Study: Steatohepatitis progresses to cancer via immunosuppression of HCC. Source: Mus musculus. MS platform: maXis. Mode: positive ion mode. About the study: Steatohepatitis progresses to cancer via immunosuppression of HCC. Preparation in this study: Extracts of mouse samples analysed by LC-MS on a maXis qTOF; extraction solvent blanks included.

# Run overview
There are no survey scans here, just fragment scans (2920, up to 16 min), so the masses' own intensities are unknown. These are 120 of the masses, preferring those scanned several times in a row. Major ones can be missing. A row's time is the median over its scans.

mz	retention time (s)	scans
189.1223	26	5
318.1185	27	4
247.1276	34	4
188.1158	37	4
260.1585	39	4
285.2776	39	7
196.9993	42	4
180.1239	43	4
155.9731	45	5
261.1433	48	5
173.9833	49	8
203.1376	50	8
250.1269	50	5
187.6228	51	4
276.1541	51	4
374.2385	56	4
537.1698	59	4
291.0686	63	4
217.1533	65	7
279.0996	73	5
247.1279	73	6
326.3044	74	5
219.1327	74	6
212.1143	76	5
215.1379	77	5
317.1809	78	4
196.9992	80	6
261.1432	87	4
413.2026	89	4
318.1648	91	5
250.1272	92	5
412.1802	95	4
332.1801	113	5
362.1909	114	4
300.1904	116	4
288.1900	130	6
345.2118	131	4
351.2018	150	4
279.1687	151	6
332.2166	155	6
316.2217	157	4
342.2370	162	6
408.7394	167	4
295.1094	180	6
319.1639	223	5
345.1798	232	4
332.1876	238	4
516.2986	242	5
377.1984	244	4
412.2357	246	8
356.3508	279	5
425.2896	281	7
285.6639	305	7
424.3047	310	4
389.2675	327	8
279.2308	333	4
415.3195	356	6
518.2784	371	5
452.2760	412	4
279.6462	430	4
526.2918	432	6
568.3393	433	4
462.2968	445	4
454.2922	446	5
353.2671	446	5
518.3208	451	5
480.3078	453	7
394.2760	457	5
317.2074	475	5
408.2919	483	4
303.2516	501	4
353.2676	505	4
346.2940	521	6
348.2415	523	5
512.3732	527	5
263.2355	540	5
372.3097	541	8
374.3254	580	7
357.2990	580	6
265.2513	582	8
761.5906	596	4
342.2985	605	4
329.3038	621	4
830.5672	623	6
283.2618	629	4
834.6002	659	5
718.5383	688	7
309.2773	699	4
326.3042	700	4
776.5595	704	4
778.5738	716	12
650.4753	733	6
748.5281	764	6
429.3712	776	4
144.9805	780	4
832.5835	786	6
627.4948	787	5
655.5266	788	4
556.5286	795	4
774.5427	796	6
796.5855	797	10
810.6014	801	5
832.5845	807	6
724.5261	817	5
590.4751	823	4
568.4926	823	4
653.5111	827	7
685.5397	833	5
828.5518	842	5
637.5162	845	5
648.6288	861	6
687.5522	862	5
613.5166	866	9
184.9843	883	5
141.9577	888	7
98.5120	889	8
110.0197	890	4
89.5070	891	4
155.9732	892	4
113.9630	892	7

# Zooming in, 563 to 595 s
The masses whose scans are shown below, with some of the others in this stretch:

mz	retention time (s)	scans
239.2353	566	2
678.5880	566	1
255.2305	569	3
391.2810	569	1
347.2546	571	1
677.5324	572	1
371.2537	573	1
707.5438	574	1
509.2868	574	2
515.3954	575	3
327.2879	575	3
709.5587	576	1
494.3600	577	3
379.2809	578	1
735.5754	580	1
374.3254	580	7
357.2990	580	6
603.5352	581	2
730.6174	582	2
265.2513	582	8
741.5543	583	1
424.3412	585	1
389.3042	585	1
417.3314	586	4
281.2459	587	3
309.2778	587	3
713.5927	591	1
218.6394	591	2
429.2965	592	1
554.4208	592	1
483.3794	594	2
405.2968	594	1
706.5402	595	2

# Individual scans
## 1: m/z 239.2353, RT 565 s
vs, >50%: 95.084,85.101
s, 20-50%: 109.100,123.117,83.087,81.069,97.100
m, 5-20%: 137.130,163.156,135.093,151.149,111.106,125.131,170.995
By mass alone: 125.131 C9H17+, 123.117 C9H15+, 97.100 C7H13+, 85.101 C6H13+.

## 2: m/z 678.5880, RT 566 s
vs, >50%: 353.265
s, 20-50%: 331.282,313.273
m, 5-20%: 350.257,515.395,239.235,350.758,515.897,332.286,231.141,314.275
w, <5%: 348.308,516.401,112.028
Tentatively the lipid MG 16:0 (C19H38O4, [2M+NH4]+). Another ion of the same compound would help confirm this. Confidence 0.51.
Peak formulas, by exact mass: 239.235: C16H31O+ | 313.273: C19H37O3+ | 331.282: C19H39O4+ | 353.265: C21H37O4+

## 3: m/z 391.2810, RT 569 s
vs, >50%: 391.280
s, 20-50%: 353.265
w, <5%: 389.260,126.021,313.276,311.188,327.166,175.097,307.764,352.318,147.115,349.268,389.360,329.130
Ion formula probably C22H40NaO4+. Another ion of the same compound would help confirm this. Confidence 0.74.
Peak formulas, by exact mass: 175.097: C8H15O4+ | 349.268: C20H38NaO3+ | 391.280: precursor

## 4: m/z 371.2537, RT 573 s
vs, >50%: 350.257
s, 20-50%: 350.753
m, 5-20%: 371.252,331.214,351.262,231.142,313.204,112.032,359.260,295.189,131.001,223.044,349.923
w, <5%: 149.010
Ion formula probably C22H36NaO3+. Another ion of the same compound would help confirm this. Some main peaks are unassigned, so the spectrum may be mixed.

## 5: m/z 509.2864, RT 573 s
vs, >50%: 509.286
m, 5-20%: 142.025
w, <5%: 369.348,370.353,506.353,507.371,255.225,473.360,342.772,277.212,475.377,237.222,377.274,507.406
Ion formula probably C29H42NaO6+. This scan alone may not settle the call. Confidence 0.84.
Peak formulas, by exact mass: 237.222: C16H29O+ | 277.212: C16H30NaO2+ | 509.286: precursor

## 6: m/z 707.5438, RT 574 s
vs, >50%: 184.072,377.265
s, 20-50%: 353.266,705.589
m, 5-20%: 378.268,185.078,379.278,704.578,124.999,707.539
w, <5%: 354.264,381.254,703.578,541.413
Probably PC 30:0, C38H76NO8P, as [M+H]+. What was isolated is the M+1 isotope of that ion. Confidence 0.86.

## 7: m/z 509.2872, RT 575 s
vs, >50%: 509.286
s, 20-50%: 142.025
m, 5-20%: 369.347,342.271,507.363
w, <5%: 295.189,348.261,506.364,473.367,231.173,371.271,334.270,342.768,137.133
Ion formula probably C29H42NaO6+. This scan alone may not settle the call. Confidence 0.83.
Peak formulas, by exact mass: 137.133: C10H17+ | 231.173: C16H23O+ | 509.286: precursor

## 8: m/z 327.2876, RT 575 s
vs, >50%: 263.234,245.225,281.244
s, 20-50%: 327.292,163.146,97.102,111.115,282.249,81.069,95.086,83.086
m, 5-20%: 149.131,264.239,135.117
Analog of FA 18:2 ethyl ester; mass difference +18.0106, +H2O. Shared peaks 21, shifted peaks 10. That gives C20H39O3+. The link is tentative.
Peak formulas, by exact mass: 81.069: C6H9+ | 83.086: C6H11+ | 95.086: C7H11+ | 97.102: C7H13+ | 111.115: C8H15+ | 135.117: C10H15+ | 149.131: C11H17+ | 163.146: C12H19+ | 245.225: C18H29+ | 263.234: C18H31O+ | 281.244: C18H33O2+

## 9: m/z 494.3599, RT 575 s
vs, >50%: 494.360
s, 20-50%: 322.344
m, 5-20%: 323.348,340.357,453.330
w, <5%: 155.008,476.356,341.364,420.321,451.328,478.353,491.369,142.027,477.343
Lipid LPE O-20:1 (C25H52NO6P, [M+H]+); chains and positions are not fixed. Confidence 0.93.
Peak formulas, by exact mass: 155.008: C3H8O5P+ | 322.344: C22H44N+ | 340.357: C22H46NO+ | 420.321: C22H47NO4P+ | 453.330: C23H50O6P+ | 494.360: precursor

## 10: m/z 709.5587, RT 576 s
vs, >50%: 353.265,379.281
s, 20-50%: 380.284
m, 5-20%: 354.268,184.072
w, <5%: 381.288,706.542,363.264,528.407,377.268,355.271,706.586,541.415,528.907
Ion formula probably C42H77O8+. Another ion of the same compound would help confirm this. Confidence 0.88.
Peak formulas, by exact mass: 353.265: C21H37O4+ | 379.281: C23H39O4+

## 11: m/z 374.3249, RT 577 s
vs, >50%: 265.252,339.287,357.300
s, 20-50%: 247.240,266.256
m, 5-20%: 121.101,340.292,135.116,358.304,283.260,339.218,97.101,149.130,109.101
Lipid MG 18:1 (C21H40O4, [M+NH4]+); chains and positions are not fixed. Confidence 0.93.
Peak formulas, by exact mass: 97.101: C7H13+ | 109.101: C8H13+ | 121.101: C9H13+ | 135.116: C10H15+ | 247.240: C18H31+ | 265.252: C18H33O+ | 283.260: C18H35O2+ | 339.287: C21H39O3+ | 357.300: C21H41O4+

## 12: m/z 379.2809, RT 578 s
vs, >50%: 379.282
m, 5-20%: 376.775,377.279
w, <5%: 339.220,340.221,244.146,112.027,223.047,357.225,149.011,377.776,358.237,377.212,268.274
Elutes with scan 11, and together they fit one molecule, C21H40O4, as [M+NH4]+ there and [M+Na]+ here. The ion is then C21H40NaO4+.

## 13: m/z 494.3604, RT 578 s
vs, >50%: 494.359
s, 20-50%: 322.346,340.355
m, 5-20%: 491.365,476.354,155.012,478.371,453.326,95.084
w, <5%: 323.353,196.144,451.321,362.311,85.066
Tentatively the lipid LPE O-20:1 (C25H52NO6P, [M+H]+). Confidence 0.65.
Peak formulas, by exact mass: 95.084: C7H11+ | 322.346: C22H44N+ | 340.355: C22H46NO+ | 494.359: precursor

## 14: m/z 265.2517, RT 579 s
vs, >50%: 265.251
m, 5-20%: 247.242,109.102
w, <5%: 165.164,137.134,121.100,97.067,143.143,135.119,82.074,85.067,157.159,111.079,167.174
Composition C18H33O+; not identified further. Possibly formed in the source.

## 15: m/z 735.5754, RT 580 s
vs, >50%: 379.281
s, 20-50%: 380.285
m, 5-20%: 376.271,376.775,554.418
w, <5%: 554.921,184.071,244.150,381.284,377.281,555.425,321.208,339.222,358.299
Elutes with scan 11, and together they fit one molecule, C21H40O4, as [M+NH4]+ there and [2M+Na]+ here. The ion is then C42H80NaO8+.

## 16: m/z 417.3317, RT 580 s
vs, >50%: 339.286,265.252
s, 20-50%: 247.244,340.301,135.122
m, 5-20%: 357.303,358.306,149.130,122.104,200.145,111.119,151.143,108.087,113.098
Ion formula probably C27H45O3+. This scan alone may not settle the call. Confidence 0.60.
Candidates for C27H44O3 [M+H]+, with the chance of each: 0.18 Calcitriol, C=C1C(=CC=C2CCCC3(C)C2CCC3C(C)CCCC(C)(C)O)CC(O)CC1O | 0.07 Tacalcitol, C=C1C(=CC=C2CCCC3(C)C2CCC3C(C)CCC(O)C(C)C)CC(O)CC1O | 0.04 Secalciferol, C=C1CCC(O)CC1=CC=C1CCCC2(C)C1CCC2C(C)CCC(O)C(C)(C)O | 0.71 other
Peak formulas, by exact mass: 149.130: C11H17+ | 265.252: C18H33O+ | 339.286: C21H39O3+

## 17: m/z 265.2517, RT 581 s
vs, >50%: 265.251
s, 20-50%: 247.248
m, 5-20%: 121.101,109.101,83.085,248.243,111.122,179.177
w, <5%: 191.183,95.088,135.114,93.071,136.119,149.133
Ion formula probably C18H33O+. Possibly formed in the source.

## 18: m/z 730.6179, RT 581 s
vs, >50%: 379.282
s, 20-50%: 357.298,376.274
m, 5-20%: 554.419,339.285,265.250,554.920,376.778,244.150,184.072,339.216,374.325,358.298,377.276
Probably MG 18:1, C21H40O4, as [2M+NH4]+. Another ion of the same compound would help confirm this. Confidence 0.86.
Peak formulas, by exact mass: 265.250: C18H33O+ | 339.216: C19H31O5+ | 339.285: C21H39O3+ | 357.298: C21H41O4+ | 374.325: C21H44NO4+ | 379.282: C23H39O4+

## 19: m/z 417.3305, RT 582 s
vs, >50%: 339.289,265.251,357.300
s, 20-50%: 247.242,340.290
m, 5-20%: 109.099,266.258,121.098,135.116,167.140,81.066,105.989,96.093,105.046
Tentative formulas, best first: C22H45N2O5+ 0.15.

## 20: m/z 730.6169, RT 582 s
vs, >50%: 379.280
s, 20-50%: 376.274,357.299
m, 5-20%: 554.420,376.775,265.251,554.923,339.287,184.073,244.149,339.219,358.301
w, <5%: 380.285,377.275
Ion formula probably C42H84NO8+. Another ion of the same compound would help confirm this. Confidence 0.77.
Peak formulas, by exact mass: 265.251: C18H33O+ | 339.287: C21H39O3+ | 357.299: C21H41O4+ | 379.280: C23H39O4+

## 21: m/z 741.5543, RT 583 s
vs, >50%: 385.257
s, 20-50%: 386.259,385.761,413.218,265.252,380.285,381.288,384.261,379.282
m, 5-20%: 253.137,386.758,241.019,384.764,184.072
Ion formula probably C41H78N2O7P+. Another ion of the same compound would help confirm this.

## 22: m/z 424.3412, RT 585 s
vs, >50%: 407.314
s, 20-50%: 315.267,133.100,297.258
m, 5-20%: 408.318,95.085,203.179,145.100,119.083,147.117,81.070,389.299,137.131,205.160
Ion formula probably C25H46NO4+. Confidence 0.82.
Peak formulas, by exact mass: 81.070: C6H9+ | 95.085: C7H11+ | 119.083: C9H11+ | 133.100: C10H13+ | 137.131: C10H17+ | 145.100: C11H13+ | 147.117: C11H15+ | 203.179: C15H23+ | 297.258: C22H33+ | 315.267: C22H35O+ | 407.314: C25H43O4+

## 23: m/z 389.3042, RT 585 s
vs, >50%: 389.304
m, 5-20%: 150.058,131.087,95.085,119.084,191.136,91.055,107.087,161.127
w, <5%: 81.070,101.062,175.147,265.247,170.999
Ion formula probably C25H41O3+. Another ion of the same compound would help confirm this.

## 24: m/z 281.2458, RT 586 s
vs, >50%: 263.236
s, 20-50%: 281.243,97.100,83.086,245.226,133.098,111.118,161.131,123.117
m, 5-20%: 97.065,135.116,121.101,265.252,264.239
C18H33O2+; most likely C18H32O2 as [M+H]+. No structure assigned. Confidence 0.80. Class: Fatty Acyls.
Peak formulas, by exact mass: 83.086: C6H11+ | 97.065: C6H9O+ | 97.100: C7H13+ | 121.101: C9H13+ | 123.117: C9H15+ | 135.116: C10H15+ | 245.226: C18H29+ | 263.236: C18H31O+ | 281.243: precursor

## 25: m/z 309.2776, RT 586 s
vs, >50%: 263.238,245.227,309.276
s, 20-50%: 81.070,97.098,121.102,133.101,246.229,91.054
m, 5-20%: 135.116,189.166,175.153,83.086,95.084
C20H37O2+; most likely C20H36O2 as [M+H]+. No structure assigned. Confidence 0.93. Class: Fatty Acyls.
Peak formulas, by exact mass: 81.070: C6H9+ | 83.086: C6H11+ | 91.054: C7H7+ | 95.084: C7H11+ | 121.102: C9H13+ | 133.101: C10H13+ | 135.116: C10H15+ | 245.227: C18H29+ | 263.238: C18H31O+ | 309.276: precursor

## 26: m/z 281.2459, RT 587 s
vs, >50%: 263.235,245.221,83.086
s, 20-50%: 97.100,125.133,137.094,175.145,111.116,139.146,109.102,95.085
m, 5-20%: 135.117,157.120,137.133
Probably FA 18:2, C18H32O2, as [M+H]+. Confidence 0.81.
Peak formulas, by exact mass: 83.086: C6H11+ | 95.085: C7H11+ | 97.100: C7H13+ | 109.102: C8H13+ | 111.116: C8H15+ | 125.133: C9H17+ | 135.117: C10H15+ | 137.094: C9H13O+ | 137.133: C10H17+ | 139.146: C10H19+ | 263.235: C18H31O+

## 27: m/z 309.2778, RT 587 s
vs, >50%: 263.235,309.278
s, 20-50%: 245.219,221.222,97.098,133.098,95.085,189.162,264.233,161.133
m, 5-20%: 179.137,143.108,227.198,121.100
C20H37O2+; most likely C20H36O2 as [M+H]+. No structure assigned.

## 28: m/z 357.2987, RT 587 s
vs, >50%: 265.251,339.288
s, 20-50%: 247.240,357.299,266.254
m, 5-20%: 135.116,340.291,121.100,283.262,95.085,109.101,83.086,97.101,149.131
Appears at about the same time as scan 11, and the two masses fit one molecule, C21H40O4, as [M+NH4]+ there and [M+H]+ here. C21H40O4, seen as [M+H]+: MG 18:1.
Peak formulas, by exact mass: 83.086: C6H11+ | 95.085: C7H11+ | 97.101: C7H13+ | 109.101: C8H13+ | 121.100: C9H13+ | 135.116: C10H15+ | 149.131: C11H17+ | 247.240: C18H31+ | 265.251: C18H33O+ | 283.262: C18H35O2+ | 339.288: C21H39O3+ | 357.299: precursor

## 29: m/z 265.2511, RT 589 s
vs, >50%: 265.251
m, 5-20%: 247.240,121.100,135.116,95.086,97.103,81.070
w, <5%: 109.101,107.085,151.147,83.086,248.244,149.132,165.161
Composition C18H33O+; not identified further. Possibly formed in the source. Confidence 1.00.
Peak formulas, by exact mass: 81.070: C6H9+ | 83.086: C6H11+ | 95.086: C7H11+ | 107.085: C8H11+ | 109.101: C8H13+ | 121.100: C9H13+ | 135.116: C10H15+ | 149.132: C11H17+ | 151.147: C11H19+ | 247.240: C18H31+ | 265.251: precursor

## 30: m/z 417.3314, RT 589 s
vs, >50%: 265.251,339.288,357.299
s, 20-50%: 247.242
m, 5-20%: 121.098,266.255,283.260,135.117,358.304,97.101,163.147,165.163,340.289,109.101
Ion formula probably C27H45O3+. This scan alone may not settle the call. Confidence 0.66.
Candidates for C27H44O3 [M+H]+, with the chance of each: 0.21 Calcitriol, C=C1C(=CC=C2CCCC3(C)C2CCC3C(C)CCCC(C)(C)O)CC(O)CC1O | 0.08 Tacalcitol, C=C1C(=CC=C2CCCC3(C)C2CCC3C(C)CCC(O)C(C)C)CC(O)CC1O | 0.05 Secalciferol, C=C1CCC(O)CC1=CC=C1CCCC2(C)C1CCC2C(C)CCC(O)C(C)(C)O | 0.66 other
Peak formulas, by exact mass: 97.101: C7H13+ | 109.101: C8H13+ | 135.117: C10H15+ | 163.147: C12H19+ | 165.163: C12H21+ | 247.242: C18H31+ | 265.251: C18H33O+ | 283.260: C18H35O2+ | 339.288: C21H39O3+

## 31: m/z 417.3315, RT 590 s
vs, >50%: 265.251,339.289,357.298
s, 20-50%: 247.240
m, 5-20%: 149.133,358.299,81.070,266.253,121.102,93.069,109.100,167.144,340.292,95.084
Ion formula probably C27H45O3+. This scan alone may not settle the call. Confidence 0.61.
Candidates for C27H44O3 [M+H]+, with the chance of each: 0.18 Calcitriol, C=C1C(=CC=C2CCCC3(C)C2CCC3C(C)CCCC(C)(C)O)CC(O)CC1O | 0.07 Tacalcitol, C=C1C(=CC=C2CCCC3(C)C2CCC3C(C)CCC(O)C(C)C)CC(O)CC1O | 0.04 Secalciferol, C=C1CCC(O)CC1=CC=C1CCCC2(C)C1CCC2C(C)CCC(O)C(C)(C)O | 0.71 other
Peak formulas, by exact mass: 81.070: C6H9+ | 93.069: C7H9+ | 95.084: C7H11+ | 109.100: C8H13+ | 121.102: C9H13+ | 167.144: C11H19O+ | 247.240: C18H31+ | 265.251: C18H33O+ | 339.289: C21H39O3+

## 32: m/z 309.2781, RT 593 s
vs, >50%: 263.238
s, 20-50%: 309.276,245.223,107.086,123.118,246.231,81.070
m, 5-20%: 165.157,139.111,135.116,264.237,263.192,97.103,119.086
C20H37O2+; most likely C20H36O2 as [M+H]+. No structure assigned. Confidence 0.75.
Peak formulas, by exact mass: 81.070: C6H9+ | 107.086: C8H11+ | 119.086: C9H11+ | 135.116: C10H15+ | 139.111: C9H15O+ | 263.238: C18H31O+ | 309.276: precursor

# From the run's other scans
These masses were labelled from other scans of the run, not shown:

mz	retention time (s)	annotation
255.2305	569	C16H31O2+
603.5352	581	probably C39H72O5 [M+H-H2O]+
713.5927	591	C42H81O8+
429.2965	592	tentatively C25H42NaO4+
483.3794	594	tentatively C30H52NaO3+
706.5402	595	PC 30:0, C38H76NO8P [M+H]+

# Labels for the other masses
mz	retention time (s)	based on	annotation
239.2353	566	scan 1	unknown
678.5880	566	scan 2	tentatively MG 16:0, C19H38O4 [2M+NH4]+
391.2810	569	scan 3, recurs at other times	tentatively C22H40NaO4+ (perhaps background, or a peak's tail)
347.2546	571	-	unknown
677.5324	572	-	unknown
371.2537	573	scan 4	tentatively C22H36NaO3+ (the spectrum may be mixed)
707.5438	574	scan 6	perhaps an isotope peak of C38H77NO8P+
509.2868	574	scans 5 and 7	tentatively C29H42NaO6+
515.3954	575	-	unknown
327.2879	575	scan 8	C20H39O3+
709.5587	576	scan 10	tentatively C42H77O8+
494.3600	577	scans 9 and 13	LPE O-20:1, C25H52NO6P [M+H]+
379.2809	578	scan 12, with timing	probably [M+Na]+ of the molecule that gives 357.2990 (putatively MG 18:1)
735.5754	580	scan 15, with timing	probably [2M+Na]+ of the molecule that gives 357.2990 (putatively MG 18:1)
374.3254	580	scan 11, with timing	probably [M+NH4]+ of the molecule that gives 357.2990 (putatively MG 18:1)
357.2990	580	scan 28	putatively MG 18:1, C21H40O4 [M+H]+
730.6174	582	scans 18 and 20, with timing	probably [2M+NH4]+ of the molecule that gives 357.2990 (putatively MG 18:1)
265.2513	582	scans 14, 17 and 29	probably C18H33O+
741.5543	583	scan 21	tentatively C41H78N2O7P+
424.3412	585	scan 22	tentatively C25H46NO4+
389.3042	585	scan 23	tentatively C25H41O3+
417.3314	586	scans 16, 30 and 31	tentatively C27H45O3+
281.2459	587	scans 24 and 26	likely FA 18:2, C18H32O2 [M+H]+
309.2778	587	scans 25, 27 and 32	probably C20H36O2 [M+H]+
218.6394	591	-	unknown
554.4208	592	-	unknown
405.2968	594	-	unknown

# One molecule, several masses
- At 580 s, 5 masses probably come from one molecule, putatively MG 18:1 (C21H40O4): 357.2990 [M+H]+, 379.2809 [M+Na]+, 374.3254 [M+NH4]+, 735.5754 [2M+Na]+ and 730.6174 [2M+NH4]+.